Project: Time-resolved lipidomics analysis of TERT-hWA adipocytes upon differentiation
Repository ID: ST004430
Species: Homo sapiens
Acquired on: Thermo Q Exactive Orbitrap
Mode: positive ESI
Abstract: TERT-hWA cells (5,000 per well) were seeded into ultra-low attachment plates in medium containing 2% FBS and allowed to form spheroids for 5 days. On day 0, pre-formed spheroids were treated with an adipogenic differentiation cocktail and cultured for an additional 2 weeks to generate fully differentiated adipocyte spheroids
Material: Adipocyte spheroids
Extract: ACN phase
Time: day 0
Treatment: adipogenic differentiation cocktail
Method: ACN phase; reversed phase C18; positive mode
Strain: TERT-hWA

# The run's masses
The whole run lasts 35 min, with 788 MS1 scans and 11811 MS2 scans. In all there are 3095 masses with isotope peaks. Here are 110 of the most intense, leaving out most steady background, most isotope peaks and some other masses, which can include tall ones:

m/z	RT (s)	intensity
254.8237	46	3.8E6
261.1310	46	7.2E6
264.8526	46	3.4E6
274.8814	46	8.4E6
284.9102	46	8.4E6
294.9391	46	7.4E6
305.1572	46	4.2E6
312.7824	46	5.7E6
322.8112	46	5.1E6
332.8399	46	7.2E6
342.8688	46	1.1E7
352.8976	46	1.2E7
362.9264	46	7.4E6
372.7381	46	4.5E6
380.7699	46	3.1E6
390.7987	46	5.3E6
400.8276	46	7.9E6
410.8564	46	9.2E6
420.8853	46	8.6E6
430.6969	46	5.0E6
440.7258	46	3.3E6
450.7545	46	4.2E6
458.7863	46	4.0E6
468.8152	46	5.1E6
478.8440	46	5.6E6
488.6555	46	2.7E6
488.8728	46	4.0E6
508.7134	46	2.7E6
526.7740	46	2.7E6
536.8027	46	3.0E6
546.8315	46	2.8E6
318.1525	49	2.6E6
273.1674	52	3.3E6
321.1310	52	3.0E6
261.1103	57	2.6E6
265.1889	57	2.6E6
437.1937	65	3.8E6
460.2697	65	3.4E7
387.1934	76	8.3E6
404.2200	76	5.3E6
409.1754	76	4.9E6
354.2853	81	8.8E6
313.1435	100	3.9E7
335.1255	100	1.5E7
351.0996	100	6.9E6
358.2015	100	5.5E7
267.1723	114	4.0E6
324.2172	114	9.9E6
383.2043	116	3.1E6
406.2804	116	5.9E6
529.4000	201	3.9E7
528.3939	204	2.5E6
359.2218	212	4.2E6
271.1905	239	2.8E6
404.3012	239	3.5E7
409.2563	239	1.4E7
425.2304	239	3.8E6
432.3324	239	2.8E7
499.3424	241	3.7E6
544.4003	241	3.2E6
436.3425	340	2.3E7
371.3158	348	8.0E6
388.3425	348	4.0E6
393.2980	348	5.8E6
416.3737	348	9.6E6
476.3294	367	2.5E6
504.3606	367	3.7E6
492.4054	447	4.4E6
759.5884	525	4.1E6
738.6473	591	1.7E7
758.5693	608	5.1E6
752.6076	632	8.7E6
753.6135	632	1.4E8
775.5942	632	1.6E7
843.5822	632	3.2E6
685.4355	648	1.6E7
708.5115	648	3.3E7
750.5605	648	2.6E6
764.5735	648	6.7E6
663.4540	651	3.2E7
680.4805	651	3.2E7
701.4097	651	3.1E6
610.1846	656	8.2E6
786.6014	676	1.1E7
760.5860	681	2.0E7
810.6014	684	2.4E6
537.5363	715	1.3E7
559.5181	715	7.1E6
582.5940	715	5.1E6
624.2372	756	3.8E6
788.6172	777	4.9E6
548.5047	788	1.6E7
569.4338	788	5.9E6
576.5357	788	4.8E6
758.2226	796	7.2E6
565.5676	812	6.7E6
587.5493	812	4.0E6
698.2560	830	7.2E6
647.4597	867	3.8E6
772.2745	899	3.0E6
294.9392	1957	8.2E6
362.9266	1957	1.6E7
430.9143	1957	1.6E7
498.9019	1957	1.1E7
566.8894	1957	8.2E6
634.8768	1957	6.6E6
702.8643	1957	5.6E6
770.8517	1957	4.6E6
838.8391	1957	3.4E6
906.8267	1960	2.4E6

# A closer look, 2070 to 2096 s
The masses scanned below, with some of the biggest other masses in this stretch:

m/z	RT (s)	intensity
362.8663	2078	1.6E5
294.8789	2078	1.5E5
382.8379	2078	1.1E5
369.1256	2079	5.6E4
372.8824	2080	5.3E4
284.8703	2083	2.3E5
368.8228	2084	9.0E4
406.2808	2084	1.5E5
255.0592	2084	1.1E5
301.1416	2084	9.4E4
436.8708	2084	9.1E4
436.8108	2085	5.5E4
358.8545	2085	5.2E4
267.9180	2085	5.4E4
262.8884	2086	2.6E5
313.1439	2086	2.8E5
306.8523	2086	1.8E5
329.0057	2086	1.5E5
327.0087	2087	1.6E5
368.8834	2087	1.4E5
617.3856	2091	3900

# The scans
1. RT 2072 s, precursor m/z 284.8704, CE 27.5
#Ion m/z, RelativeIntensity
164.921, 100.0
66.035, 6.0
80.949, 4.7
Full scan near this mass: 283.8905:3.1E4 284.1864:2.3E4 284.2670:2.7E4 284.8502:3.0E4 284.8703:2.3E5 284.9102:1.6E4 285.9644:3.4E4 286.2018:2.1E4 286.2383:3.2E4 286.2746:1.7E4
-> Likely inorganic or metal-containing ion.

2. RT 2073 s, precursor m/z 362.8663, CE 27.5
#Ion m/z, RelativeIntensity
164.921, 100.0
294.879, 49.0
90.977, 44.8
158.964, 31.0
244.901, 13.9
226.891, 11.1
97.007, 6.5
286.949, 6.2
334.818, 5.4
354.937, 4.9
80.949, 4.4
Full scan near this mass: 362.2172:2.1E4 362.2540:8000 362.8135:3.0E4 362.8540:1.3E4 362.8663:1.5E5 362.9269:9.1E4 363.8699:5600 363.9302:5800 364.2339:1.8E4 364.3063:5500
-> Likely inorganic or metal-containing ion.

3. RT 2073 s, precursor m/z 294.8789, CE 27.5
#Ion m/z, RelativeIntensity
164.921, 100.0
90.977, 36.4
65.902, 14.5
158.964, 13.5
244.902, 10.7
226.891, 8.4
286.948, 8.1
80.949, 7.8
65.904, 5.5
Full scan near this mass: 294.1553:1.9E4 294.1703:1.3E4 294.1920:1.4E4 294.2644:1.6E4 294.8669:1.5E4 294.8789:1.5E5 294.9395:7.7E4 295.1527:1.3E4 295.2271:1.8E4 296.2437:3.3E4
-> Likely inorganic or metal-containing ion.

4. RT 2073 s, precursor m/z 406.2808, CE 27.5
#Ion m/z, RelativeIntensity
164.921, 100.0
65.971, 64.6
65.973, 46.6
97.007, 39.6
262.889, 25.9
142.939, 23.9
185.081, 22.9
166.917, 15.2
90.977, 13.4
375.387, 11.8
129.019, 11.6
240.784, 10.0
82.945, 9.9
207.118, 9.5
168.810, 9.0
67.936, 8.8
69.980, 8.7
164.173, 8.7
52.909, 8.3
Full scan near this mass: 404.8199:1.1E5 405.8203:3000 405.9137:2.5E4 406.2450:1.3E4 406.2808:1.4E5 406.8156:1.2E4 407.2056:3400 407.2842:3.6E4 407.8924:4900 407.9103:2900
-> Tentative composition C20H40NO7+. This spectrum alone may not be enough to confirm it. Much of the strong signal is not assigned to this ion.

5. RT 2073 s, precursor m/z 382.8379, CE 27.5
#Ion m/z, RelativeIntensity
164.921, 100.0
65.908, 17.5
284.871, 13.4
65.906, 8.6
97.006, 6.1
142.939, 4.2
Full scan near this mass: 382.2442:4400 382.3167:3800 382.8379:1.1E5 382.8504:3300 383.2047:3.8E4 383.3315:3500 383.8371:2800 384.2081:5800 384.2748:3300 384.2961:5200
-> Likely inorganic or metal-containing ion.

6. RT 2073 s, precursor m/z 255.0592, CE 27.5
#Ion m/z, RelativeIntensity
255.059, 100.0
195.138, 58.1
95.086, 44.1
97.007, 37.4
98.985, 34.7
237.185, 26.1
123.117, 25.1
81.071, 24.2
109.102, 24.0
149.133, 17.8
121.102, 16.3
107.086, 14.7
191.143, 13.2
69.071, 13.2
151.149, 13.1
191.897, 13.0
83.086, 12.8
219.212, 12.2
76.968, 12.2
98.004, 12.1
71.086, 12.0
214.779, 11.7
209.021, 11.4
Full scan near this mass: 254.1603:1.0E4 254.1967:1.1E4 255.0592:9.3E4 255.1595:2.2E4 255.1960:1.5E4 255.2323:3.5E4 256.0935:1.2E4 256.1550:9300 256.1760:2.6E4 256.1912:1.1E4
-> No confident match or formula.

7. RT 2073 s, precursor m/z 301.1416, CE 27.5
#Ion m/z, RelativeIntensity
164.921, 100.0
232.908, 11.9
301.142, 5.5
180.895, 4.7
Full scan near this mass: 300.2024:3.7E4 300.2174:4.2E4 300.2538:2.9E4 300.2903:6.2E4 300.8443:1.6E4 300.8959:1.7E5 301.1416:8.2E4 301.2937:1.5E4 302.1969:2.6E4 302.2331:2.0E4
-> Composition C16H22NaO4+; not identified further. This ion alone may not settle the call. Much of the strong signal is not assigned to this ion. The spectrum may be mixed.

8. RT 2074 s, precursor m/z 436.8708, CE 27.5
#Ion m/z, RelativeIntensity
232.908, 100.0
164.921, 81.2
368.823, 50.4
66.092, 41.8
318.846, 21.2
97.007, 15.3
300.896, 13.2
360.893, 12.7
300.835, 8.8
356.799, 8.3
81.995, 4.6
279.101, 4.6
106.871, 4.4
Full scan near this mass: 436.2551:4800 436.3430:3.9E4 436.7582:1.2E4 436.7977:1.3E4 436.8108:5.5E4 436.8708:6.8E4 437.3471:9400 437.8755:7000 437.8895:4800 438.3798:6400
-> Likely inorganic or metal-containing ion. The spectrum may be mixed.

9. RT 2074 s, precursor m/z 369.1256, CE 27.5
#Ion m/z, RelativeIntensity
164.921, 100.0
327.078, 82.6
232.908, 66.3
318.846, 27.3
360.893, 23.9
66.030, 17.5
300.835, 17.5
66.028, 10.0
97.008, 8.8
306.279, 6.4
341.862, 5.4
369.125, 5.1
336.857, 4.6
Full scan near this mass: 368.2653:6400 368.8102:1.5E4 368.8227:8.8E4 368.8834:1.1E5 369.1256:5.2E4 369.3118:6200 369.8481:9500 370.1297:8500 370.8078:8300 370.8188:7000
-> Composition C21H22O4P+; not identified further. A better scan would help confirm this. Much of the strong signal is not assigned to this ion. The spectrum may be mixed.

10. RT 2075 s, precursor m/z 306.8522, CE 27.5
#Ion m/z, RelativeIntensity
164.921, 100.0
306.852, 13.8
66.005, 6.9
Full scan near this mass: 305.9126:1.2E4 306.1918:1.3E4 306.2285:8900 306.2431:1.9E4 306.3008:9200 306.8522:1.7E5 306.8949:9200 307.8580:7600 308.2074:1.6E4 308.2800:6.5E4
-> Likely inorganic or metal-containing ion.

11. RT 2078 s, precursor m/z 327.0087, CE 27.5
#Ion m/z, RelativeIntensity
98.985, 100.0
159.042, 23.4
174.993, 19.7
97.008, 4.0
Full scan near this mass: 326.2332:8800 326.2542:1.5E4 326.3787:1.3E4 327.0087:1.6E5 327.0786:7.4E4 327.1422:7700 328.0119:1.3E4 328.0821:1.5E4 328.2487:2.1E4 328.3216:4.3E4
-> Tentative composition C9H19Cl3O4P+.

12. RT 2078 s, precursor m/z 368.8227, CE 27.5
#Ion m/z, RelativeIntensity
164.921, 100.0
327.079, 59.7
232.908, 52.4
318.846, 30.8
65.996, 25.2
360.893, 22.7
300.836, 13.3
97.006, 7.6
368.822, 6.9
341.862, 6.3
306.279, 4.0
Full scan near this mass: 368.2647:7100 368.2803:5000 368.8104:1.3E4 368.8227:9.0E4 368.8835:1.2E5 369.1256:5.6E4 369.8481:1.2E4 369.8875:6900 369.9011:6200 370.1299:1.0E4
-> Likely inorganic or metal-containing ion. The spectrum may be mixed.

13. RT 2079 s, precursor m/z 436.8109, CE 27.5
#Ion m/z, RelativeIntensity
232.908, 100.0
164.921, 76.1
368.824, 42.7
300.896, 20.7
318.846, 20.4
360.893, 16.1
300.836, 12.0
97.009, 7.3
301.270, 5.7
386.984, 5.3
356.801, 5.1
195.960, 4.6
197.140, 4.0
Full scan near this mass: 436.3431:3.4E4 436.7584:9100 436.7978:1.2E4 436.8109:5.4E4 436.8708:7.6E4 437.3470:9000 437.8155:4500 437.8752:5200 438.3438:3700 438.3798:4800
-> Likely inorganic or metal-containing ion. The spectrum may be mixed.

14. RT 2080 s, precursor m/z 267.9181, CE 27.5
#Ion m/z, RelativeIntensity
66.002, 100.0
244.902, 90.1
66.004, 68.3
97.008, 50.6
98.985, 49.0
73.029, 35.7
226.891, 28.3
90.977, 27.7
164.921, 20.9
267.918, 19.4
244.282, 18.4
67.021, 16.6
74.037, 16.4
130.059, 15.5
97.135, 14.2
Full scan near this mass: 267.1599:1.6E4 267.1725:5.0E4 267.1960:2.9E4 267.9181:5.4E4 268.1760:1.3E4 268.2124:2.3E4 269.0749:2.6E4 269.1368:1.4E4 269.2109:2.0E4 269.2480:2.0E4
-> Likely inorganic or metal-containing ion. A better scan would help confirm this. The spectrum may be mixed.

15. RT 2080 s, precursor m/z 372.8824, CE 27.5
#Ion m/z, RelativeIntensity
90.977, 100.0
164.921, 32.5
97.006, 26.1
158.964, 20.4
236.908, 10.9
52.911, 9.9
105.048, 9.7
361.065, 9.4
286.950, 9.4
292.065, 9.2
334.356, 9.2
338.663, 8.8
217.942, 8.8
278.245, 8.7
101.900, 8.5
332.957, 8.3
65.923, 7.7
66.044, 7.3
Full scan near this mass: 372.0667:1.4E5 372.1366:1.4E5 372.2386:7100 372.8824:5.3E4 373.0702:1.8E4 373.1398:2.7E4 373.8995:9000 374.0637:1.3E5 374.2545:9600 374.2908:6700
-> Likely inorganic or metal-containing ion. The spectrum may be mixed.

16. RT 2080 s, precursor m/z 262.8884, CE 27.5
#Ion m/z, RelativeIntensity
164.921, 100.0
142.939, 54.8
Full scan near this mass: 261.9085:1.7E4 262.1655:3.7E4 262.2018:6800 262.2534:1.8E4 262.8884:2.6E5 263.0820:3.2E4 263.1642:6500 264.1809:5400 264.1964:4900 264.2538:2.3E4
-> Likely inorganic or metal-containing ion.

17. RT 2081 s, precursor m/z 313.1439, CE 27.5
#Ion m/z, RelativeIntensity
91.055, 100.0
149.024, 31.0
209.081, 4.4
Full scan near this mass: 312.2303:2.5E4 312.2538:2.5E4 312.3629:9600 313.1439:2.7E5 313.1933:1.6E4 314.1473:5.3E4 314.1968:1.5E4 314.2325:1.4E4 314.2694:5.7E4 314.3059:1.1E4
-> Likely Benzyl butyl phthalate, CCCCOC(=O)c1ccccc1C(=O)OCc1ccccc1 or a close isomer (C19H20O4, [M+H]+). Likely class: Benzene and substituted derivatives.
Peak formulas, by exact mass: 91.055 C7H7+; 149.024 C8H5O3+ loss of C11H16O; 209.081 C11H13O4+ loss of C8H8

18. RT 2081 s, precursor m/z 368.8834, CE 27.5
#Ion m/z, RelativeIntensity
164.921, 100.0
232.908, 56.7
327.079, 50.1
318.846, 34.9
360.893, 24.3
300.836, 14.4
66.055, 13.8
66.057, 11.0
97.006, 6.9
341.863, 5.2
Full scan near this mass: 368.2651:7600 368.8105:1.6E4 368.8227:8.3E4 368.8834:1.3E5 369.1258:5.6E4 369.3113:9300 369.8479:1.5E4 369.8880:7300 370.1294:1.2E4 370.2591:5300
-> Likely inorganic or metal-containing ion. The spectrum may be mixed.

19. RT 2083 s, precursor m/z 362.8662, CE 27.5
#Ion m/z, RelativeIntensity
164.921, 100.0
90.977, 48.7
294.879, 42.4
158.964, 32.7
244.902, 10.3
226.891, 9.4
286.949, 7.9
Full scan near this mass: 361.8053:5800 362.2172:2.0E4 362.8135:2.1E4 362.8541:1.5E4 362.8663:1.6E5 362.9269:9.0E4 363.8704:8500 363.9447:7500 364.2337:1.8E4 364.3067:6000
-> Likely inorganic or metal-containing ion.

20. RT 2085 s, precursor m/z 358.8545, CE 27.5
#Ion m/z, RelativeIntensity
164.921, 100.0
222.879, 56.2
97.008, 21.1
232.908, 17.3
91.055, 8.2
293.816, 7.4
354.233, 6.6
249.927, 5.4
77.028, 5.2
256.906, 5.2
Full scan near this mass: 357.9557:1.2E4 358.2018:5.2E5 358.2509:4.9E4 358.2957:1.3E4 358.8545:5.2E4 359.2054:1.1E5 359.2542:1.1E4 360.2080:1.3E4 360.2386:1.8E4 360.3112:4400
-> Likely inorganic or metal-containing ion. The spectrum may be mixed.

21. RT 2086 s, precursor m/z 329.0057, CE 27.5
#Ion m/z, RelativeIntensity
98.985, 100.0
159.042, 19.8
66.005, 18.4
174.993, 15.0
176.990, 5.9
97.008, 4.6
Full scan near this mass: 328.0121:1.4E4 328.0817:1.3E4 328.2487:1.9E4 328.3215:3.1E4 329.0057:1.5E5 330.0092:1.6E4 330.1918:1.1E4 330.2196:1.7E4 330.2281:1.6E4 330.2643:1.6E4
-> Tentative composition C9H19Cl3O4P+. What was isolated is the M+2 isotope of that ion.

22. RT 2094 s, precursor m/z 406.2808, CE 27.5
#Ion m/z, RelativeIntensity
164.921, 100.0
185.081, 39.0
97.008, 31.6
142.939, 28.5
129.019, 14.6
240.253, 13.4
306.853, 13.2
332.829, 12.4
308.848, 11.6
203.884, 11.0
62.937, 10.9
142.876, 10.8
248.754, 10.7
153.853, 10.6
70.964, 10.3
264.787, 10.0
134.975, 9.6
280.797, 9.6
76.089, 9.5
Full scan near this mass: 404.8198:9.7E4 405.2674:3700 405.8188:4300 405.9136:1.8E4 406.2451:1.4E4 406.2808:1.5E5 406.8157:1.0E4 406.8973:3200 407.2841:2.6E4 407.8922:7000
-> Tentative composition C20H40NO7+. This spectrum alone may not be enough to confirm it. Much of the strong signal is not assigned to this ion.

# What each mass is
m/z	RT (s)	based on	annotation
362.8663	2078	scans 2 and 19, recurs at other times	probably an inorganic or metal-containing ion (perhaps background, or a peak's tail)
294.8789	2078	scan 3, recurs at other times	probably an inorganic or metal-containing ion (perhaps background, or a peak's tail)
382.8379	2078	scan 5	probably an inorganic or metal-containing ion
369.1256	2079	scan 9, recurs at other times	probably C21H22O4P+ (the spectrum may be mixed) (perhaps background, or a peak's tail)
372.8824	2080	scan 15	probably an inorganic or metal-containing ion
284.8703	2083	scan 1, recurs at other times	probably an inorganic or metal-containing ion (perhaps background, or a peak's tail)
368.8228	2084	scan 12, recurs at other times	probably an inorganic or metal-containing ion (perhaps background, or a peak's tail)
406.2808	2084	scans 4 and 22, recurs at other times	tentatively C20H40NO7+ (the spectrum may be mixed) (perhaps background, or a peak's tail)
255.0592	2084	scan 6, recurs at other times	unlabelled (perhaps background, or a peak's tail)
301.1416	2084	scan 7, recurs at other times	probably C16H22NaO4+ (the spectrum may be mixed) (perhaps background, or a peak's tail)
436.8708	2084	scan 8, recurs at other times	probably an inorganic or metal-containing ion (perhaps background, or a peak's tail)
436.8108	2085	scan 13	probably an inorganic or metal-containing ion
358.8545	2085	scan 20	probably an inorganic or metal-containing ion
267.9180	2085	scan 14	probably an inorganic or metal-containing ion
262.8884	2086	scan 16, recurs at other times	probably an inorganic or metal-containing ion (perhaps background, or a peak's tail)
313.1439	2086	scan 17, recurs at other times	likely Benzyl butyl phthalate or an isomer, C19H20O4 [M+H]+, usually a lab contaminant (perhaps background, or a peak's tail)
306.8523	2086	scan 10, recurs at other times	probably an inorganic or metal-containing ion (perhaps background, or a peak's tail)
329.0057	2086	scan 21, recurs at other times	perhaps an isotope peak of C9H19Cl3O4P+ (perhaps background, or a peak's tail)
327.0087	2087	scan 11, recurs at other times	tentatively C9H19Cl3O4P+ (perhaps background, or a peak's tail)
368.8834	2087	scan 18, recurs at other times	probably an inorganic or metal-containing ion (perhaps background, or a peak's tail)
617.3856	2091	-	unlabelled